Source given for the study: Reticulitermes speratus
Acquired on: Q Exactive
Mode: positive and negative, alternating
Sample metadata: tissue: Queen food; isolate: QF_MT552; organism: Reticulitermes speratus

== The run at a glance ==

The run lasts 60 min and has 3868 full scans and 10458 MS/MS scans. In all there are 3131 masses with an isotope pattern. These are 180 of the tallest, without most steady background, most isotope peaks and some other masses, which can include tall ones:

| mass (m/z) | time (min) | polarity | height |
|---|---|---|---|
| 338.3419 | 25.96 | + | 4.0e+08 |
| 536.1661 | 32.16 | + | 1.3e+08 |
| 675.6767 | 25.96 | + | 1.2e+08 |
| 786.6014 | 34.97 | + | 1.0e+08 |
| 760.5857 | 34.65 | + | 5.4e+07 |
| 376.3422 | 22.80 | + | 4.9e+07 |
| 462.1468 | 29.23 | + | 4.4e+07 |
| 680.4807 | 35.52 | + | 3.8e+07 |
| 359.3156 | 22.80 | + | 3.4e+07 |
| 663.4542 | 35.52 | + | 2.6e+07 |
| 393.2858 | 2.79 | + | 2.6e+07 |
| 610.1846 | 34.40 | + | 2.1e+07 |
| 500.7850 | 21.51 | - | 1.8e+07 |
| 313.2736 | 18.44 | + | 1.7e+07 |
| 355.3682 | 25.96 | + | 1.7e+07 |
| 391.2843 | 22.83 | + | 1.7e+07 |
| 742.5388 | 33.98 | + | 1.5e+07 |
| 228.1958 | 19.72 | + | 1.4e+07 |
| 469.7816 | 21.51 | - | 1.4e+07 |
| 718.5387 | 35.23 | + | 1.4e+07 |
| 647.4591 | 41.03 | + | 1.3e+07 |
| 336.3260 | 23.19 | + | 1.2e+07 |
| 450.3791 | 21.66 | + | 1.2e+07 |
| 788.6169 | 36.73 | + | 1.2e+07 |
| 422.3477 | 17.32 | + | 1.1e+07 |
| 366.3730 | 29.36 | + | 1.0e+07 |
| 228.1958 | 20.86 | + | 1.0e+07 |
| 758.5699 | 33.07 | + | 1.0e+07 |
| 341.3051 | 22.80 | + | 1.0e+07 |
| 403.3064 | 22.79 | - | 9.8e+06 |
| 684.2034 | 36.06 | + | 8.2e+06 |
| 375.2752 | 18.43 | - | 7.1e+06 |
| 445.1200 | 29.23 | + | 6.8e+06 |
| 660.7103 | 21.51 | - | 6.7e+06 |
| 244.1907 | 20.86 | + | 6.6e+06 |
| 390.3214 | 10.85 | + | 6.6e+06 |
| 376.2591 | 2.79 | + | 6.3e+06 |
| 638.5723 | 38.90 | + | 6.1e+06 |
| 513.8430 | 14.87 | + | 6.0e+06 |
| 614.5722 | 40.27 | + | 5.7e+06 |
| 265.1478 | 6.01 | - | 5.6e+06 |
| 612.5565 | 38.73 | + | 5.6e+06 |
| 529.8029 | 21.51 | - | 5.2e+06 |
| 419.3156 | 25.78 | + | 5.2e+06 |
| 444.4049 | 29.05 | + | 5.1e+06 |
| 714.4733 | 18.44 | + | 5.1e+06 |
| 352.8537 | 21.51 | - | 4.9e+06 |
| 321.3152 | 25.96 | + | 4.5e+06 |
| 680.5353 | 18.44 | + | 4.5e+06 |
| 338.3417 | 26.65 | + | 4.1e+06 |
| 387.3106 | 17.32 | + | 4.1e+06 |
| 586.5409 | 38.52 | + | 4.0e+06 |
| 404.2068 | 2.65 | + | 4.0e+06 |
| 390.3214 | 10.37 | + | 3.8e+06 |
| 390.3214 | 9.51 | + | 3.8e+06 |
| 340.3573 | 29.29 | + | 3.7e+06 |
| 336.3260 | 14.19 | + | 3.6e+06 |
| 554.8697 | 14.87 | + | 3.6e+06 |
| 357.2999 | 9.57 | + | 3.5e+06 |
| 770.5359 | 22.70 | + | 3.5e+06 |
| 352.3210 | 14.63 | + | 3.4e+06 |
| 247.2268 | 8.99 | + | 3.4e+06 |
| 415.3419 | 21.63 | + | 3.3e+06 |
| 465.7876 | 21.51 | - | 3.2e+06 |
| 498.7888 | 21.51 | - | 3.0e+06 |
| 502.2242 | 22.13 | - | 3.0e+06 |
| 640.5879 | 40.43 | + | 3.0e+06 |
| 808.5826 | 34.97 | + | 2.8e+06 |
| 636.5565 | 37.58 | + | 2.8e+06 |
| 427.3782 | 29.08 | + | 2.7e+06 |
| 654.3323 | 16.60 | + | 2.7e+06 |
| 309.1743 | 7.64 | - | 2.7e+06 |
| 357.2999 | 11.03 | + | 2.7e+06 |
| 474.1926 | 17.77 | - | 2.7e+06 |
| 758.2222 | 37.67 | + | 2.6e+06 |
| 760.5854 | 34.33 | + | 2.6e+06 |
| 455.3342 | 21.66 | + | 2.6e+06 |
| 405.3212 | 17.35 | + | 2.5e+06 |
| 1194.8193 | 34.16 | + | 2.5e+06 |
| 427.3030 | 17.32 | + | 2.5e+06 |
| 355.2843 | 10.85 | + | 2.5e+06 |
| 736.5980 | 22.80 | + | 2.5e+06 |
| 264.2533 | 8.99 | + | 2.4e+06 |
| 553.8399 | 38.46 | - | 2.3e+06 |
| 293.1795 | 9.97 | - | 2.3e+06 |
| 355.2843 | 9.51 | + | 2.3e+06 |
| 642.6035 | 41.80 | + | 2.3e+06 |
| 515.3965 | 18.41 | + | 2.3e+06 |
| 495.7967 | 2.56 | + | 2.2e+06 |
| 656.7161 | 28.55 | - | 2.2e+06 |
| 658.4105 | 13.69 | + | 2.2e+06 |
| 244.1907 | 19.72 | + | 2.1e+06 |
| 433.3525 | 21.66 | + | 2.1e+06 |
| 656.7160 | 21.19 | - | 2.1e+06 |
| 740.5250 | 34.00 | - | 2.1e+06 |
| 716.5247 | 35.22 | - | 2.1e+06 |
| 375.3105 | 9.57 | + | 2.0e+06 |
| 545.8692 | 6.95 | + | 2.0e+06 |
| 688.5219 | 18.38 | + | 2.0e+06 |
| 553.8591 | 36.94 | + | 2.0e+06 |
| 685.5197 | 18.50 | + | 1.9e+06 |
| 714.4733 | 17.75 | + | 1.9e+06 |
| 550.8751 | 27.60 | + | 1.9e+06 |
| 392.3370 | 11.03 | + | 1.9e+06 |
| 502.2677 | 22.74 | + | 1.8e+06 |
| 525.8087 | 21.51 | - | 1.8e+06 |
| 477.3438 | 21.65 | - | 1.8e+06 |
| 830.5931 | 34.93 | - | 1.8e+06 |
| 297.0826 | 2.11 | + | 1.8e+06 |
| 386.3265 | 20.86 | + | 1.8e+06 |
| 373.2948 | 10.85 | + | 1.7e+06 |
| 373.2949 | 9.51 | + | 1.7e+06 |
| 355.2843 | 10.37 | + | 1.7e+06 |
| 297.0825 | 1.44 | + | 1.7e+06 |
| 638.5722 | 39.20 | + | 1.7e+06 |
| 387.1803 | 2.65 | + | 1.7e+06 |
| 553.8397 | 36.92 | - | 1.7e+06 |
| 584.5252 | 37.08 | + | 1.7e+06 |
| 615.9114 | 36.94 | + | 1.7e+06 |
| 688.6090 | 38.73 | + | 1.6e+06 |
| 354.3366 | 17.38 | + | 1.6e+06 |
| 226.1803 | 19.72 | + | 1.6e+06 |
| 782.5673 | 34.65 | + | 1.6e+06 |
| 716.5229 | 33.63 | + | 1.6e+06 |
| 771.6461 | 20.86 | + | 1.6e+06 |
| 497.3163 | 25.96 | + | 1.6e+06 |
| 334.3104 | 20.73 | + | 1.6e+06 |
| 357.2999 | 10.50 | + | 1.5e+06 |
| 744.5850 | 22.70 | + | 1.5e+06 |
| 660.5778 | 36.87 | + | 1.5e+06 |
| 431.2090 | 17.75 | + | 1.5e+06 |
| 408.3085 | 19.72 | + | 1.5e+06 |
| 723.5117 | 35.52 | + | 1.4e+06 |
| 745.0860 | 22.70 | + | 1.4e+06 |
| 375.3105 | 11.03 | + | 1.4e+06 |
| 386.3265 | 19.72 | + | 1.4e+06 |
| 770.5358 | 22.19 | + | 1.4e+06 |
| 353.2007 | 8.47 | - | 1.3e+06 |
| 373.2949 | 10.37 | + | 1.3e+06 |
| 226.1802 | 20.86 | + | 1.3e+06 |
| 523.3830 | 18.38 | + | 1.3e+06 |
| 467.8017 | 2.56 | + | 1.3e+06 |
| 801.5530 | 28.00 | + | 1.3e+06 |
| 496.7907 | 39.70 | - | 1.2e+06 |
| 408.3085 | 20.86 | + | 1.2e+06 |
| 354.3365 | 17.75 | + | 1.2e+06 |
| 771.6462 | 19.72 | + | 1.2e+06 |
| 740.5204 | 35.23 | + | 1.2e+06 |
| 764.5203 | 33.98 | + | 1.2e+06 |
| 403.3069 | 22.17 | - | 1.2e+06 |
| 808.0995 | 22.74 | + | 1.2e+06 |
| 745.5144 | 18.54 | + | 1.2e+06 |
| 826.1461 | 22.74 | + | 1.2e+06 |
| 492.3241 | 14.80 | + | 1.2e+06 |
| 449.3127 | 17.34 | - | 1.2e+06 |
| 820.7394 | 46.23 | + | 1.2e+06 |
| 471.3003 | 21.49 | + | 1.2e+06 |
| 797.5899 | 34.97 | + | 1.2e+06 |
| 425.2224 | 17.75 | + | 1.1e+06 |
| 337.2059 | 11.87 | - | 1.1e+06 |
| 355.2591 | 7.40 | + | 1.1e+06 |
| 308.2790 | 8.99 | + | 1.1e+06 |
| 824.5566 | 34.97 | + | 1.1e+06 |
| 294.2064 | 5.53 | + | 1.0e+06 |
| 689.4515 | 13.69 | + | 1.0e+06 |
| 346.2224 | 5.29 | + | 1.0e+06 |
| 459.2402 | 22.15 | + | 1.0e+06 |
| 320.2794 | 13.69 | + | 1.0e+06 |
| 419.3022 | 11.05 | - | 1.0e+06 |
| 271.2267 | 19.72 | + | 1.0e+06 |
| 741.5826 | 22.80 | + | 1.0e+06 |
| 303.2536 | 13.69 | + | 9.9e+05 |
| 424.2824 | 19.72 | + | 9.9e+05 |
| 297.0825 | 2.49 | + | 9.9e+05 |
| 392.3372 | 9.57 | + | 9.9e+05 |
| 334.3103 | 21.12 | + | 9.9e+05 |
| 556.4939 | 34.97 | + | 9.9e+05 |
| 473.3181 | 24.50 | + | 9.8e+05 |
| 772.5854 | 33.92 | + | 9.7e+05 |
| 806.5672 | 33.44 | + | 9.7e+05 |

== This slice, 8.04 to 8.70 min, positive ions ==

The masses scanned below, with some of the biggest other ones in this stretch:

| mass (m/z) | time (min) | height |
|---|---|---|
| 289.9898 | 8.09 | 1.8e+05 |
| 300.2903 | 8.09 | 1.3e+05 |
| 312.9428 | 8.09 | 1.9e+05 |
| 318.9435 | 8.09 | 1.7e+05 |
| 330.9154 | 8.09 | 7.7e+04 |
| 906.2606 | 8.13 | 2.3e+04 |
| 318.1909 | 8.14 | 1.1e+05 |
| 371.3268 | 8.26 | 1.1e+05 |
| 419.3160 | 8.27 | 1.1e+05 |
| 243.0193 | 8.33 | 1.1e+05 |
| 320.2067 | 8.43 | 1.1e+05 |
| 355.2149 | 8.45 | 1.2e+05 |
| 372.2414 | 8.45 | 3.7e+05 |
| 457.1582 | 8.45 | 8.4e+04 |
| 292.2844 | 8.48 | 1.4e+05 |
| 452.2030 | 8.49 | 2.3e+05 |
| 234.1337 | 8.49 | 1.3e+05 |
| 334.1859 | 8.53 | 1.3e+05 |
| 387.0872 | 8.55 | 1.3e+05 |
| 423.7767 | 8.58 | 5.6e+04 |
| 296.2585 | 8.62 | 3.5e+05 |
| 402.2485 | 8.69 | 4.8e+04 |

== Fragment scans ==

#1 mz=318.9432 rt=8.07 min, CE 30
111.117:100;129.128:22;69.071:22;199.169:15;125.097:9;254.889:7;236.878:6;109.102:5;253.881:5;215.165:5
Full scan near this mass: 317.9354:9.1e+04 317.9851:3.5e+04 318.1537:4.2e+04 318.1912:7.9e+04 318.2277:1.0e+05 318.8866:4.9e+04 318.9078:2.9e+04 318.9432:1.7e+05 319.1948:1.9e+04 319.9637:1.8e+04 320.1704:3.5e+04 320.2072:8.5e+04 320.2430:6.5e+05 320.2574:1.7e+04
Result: Unassigned. The spectrum may be mixed.

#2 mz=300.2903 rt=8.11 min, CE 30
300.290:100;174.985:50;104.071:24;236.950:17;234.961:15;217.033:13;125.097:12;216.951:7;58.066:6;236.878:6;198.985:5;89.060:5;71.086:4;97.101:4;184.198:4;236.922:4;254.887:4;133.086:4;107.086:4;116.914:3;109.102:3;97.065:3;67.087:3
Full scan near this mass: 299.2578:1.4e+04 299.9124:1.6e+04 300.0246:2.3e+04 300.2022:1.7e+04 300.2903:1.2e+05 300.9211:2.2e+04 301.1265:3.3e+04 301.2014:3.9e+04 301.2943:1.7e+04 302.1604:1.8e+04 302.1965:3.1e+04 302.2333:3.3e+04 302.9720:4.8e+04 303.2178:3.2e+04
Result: Not annotated.

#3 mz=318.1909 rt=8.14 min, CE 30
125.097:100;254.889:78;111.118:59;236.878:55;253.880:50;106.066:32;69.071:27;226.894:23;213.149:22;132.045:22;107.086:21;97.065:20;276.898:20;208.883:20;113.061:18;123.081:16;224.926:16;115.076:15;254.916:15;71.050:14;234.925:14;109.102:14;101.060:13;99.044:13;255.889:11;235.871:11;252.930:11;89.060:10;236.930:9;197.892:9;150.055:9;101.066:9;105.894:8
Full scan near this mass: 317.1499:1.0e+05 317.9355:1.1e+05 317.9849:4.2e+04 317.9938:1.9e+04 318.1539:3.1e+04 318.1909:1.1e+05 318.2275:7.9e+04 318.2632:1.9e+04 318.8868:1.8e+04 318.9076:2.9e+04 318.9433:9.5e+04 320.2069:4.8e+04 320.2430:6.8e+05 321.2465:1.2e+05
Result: Tentative composition C15H28NO6+. This spectrum alone may not be enough to confirm it. The spectrum may be mixed.
Peak formulas, by exact mass:
213.149: C12H21O3+
150.055: C8H8NO2+
125.097: C8H13O+
123.081: C8H11O+
115.076: C6H11O2+
113.061: C6H9O2+
111.118: C8H15+
109.102: C8H13+
107.086: C8H11+
101.060: C5H9O2+
99.044: C5H7O2+
97.065: C6H9O+
89.060: C4H9O2+
71.050: C4H7O+
69.071: C5H9+

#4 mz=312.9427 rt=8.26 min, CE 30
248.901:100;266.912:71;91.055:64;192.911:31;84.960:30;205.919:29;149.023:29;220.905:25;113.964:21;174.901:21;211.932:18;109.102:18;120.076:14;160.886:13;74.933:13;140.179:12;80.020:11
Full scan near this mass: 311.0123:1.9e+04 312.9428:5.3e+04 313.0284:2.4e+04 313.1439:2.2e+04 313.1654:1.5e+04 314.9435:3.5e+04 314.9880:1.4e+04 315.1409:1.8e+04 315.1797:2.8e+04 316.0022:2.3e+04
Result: Reads as inorganic or metal-containing ion. The spectrum may be mixed.

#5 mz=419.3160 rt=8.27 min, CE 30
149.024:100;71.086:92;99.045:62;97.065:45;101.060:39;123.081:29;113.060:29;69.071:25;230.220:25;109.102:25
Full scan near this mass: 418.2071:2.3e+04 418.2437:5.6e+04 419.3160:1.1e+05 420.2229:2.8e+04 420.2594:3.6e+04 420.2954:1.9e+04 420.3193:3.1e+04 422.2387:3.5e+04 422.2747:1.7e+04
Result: C26H43O4+; most likely C26H42O4 as [M+H]+. No structure assigned.
Peak formulas, by exact mass:
149.024: C8H5O3+
123.081: C8H11O+
113.060: C6H9O2+
109.102: C8H13+
101.060: C5H9O2+
99.045: C5H7O2+
97.065: C6H9O+
71.086: C5H11+
69.071: C5H9+
Candidates for C26H42O4 [M+H]+, with the chance of each:
Diisononyl phthalate, CC(C)CCCCCCOC(=O)c1ccccc1C(=O)OCCCCCCC(C)C 0.26
bis(3,7-dimethylocta-1,6-dien-3-yl) hexanedioate, C=CC(C)(CCC=C(C)C)OC(=O)CCCCC(=O)OC(C)(C=C)CCC=C(C)C 0.03
not listed 0.71

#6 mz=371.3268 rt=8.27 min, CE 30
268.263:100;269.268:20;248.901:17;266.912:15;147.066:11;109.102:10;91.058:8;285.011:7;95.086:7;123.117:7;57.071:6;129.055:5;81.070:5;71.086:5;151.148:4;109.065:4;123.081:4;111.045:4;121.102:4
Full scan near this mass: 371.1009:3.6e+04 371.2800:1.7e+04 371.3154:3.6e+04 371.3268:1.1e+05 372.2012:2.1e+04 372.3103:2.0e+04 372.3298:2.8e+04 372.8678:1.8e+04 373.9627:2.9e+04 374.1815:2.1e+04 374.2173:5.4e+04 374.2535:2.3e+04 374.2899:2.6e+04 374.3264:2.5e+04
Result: Composition C21H43N2O3+; not identified further.
Peak formulas, by exact mass:
268.263: C17H34NO+
151.148: C11H19+
129.055: C6H9O3+
123.117: C9H15+
123.081: C8H11O+
121.102: C9H13+
111.045: C6H7O2+
109.102: C8H13+
109.065: C7H9O+
95.086: C7H11+
81.070: C6H9+
71.086: C5H11+
57.071: C4H9+

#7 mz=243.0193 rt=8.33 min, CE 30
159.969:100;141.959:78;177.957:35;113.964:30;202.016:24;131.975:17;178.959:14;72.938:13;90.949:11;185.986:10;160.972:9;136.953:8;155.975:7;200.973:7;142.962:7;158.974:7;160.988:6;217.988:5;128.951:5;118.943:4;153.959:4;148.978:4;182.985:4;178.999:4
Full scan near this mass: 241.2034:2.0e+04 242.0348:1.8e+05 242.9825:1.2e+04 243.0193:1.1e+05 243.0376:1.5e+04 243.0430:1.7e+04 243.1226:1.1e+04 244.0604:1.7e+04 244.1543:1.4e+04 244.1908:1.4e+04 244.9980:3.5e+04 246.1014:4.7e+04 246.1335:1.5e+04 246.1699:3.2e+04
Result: Reads as inorganic or metal-containing ion.

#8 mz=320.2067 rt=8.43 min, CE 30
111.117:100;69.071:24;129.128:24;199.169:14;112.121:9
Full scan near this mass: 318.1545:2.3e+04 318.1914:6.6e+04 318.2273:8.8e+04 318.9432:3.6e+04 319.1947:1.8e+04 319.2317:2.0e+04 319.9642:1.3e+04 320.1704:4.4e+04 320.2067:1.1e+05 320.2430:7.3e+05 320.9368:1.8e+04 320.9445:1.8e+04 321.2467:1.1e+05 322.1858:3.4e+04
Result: C15H30NO6+; most likely C15H26O6 as [M+NH4]+. No structure assigned. The spectrum may be mixed.
Peak formulas, by exact mass:
199.169: C12H23O2+
129.128: C8H17O+
111.117: C8H15+
69.071: C5H9+

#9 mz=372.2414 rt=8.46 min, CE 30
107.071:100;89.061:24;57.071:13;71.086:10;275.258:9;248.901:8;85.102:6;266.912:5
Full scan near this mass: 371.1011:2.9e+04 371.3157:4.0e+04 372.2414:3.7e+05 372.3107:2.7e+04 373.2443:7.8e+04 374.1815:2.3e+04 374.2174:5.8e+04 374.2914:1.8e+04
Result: [M+NH4]+ of C16H34O6S; probably 2-(2-dodecoxyethoxy)ethyl hydrogen sulfate, CCCCCCCCCCCCOCCOCCOS(=O)(=O)O or a near isomer.
Peak formulas, by exact mass:
107.071: C4H11O3+
89.061: C4H9O2+
85.102: C6H13+
71.086: C5H11+
57.071: C4H9+

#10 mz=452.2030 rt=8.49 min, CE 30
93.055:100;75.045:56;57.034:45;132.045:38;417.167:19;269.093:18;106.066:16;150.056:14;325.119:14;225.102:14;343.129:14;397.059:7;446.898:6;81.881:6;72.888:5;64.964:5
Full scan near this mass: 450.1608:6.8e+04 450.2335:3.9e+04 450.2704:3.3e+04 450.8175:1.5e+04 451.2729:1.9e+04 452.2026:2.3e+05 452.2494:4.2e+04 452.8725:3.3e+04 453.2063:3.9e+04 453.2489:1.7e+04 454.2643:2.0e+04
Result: C21H30N3O8+; most likely C21H26N2O8 as [M+NH4]+. No structure assigned. Likely class: Benzene and substituted derivatives.
Peak formulas, by exact mass:
417.167: C21H25N2O7+
343.129: C18H19N2O5+
325.119: C18H17N2O4+
225.102: C14H13N2O+
150.056: C8H8NO2+
132.045: C8H6NO+
106.066: C7H8N+
93.055: C3H9O3+
75.045: C3H7O2+
57.034: C3H5O+
Candidates for C21H26N2O8 [M+NH4]+, with the chance of each:
O=C(Nc1ccc(Cc2ccc(NC(=O)OCC(O)CO)cc2)cc1)OCC(O)CO (in silico) 0.21
O=C(Nc1ccc(Cc2ccc(NC(=O)OC(CO)CO)cc2)cc1)OC(CO)CO 0.06
not listed 0.73

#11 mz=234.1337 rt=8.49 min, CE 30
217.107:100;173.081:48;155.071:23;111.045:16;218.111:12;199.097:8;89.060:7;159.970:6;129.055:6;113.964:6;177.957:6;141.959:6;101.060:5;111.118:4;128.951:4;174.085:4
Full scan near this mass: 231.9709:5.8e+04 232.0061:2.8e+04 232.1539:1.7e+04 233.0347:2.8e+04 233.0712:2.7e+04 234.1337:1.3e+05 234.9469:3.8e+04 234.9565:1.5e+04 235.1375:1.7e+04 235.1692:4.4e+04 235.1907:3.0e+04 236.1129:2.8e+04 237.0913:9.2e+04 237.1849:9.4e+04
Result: Composition C10H20NO5+; not identified further.
Peak formulas, by exact mass:
217.107: C10H17O5+
199.097: C10H15O4+
173.081: C8H13O4+
155.071: C8H11O3+
129.055: C6H9O3+
111.118: C8H15+
111.045: C6H7O2+
101.060: C5H9O2+
89.060: C4H9O2+

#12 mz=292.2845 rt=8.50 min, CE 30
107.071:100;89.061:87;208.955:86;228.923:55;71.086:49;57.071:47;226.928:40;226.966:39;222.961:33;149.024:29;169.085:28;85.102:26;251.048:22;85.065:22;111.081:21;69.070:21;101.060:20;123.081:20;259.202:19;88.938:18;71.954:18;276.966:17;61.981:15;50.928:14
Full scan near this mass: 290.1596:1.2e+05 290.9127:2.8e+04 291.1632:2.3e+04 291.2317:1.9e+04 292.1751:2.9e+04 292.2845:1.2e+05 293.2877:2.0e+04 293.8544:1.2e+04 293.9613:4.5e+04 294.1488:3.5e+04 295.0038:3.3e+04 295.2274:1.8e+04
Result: Unassigned.

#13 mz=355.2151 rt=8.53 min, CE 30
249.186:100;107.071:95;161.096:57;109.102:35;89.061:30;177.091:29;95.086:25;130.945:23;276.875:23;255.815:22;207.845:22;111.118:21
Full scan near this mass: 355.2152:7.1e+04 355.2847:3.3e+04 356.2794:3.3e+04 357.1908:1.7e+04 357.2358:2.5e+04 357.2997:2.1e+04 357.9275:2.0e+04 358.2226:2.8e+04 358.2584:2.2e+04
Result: Tentative composition C16H35O6S+. This ion alone may not settle the call.
Peak formulas, by exact mass:
249.186: C16H25O2+
177.091: C11H13O2+
161.096: C11H13O+
111.118: C8H15+
109.102: C8H13+
107.071: C4H11O3+
95.086: C7H11+
89.061: C4H9O2+

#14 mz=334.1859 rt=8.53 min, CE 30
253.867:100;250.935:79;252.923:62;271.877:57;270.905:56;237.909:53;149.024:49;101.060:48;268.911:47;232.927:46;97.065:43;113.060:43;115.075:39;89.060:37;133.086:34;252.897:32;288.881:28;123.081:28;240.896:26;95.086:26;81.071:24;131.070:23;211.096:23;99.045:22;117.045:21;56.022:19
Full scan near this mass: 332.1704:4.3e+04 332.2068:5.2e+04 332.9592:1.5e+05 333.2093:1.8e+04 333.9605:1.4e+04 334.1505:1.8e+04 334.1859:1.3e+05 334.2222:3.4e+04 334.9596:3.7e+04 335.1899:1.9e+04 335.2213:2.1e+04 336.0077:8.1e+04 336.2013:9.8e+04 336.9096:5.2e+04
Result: Tentative composition C15H28NO7+. This spectrum alone may not be enough to confirm it. Much of the strong signal is not assigned to this ion.

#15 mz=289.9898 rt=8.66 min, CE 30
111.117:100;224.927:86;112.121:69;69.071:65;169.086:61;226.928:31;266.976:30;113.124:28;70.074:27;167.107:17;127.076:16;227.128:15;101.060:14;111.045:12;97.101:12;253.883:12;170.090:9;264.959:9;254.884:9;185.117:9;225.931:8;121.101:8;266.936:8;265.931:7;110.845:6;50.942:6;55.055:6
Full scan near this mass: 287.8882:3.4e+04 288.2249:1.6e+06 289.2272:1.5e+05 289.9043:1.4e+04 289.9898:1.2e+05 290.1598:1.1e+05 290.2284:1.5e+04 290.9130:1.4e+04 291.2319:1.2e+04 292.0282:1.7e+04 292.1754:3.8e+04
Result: No annotation. The spectrum may be mixed.

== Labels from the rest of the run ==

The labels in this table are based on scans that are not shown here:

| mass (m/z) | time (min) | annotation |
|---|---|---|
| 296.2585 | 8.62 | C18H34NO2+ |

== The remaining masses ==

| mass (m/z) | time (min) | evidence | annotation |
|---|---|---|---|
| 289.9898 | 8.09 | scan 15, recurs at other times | unlabelled (perhaps background, or a peak's tail) |
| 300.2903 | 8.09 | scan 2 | unlabelled |
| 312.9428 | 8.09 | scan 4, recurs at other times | probably an inorganic or metal-containing ion (perhaps background, or a peak's tail) |
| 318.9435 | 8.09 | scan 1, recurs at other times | unlabelled (perhaps background, or a peak's tail) |
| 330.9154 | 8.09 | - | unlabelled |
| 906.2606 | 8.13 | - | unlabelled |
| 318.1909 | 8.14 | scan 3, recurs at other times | tentatively C15H28NO6+ (the spectrum may be mixed) (perhaps background, or a peak's tail) |
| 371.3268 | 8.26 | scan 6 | C21H43N2O3+ |
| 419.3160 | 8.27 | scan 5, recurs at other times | probably C26H42O4 [M+H]+ (perhaps background, or a peak's tail) |
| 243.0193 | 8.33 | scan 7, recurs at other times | probably an inorganic or metal-containing ion (perhaps background, or a peak's tail) |
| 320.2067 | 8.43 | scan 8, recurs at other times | probably C15H26O6 [M+NH4]+ (the spectrum may be mixed) (perhaps background, or a peak's tail) |
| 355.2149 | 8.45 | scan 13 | tentatively C16H35O6S+ |
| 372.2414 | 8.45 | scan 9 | likely 2-(2-dodecoxyethoxy)ethyl hydrogen sulfate or an isomer, C16H34O6S [M+NH4]+, usually a lab contaminant |
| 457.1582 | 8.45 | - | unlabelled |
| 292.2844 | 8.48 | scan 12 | unlabelled |
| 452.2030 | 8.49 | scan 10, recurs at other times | probably C21H26N2O8 [M+NH4]+ (perhaps background, or a peak's tail) |
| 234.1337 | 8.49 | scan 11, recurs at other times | C10H20NO5+ (perhaps background, or a peak's tail) |
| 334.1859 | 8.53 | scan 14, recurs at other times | tentatively C15H28NO7+ (the spectrum may be mixed) (perhaps background, or a peak's tail) |
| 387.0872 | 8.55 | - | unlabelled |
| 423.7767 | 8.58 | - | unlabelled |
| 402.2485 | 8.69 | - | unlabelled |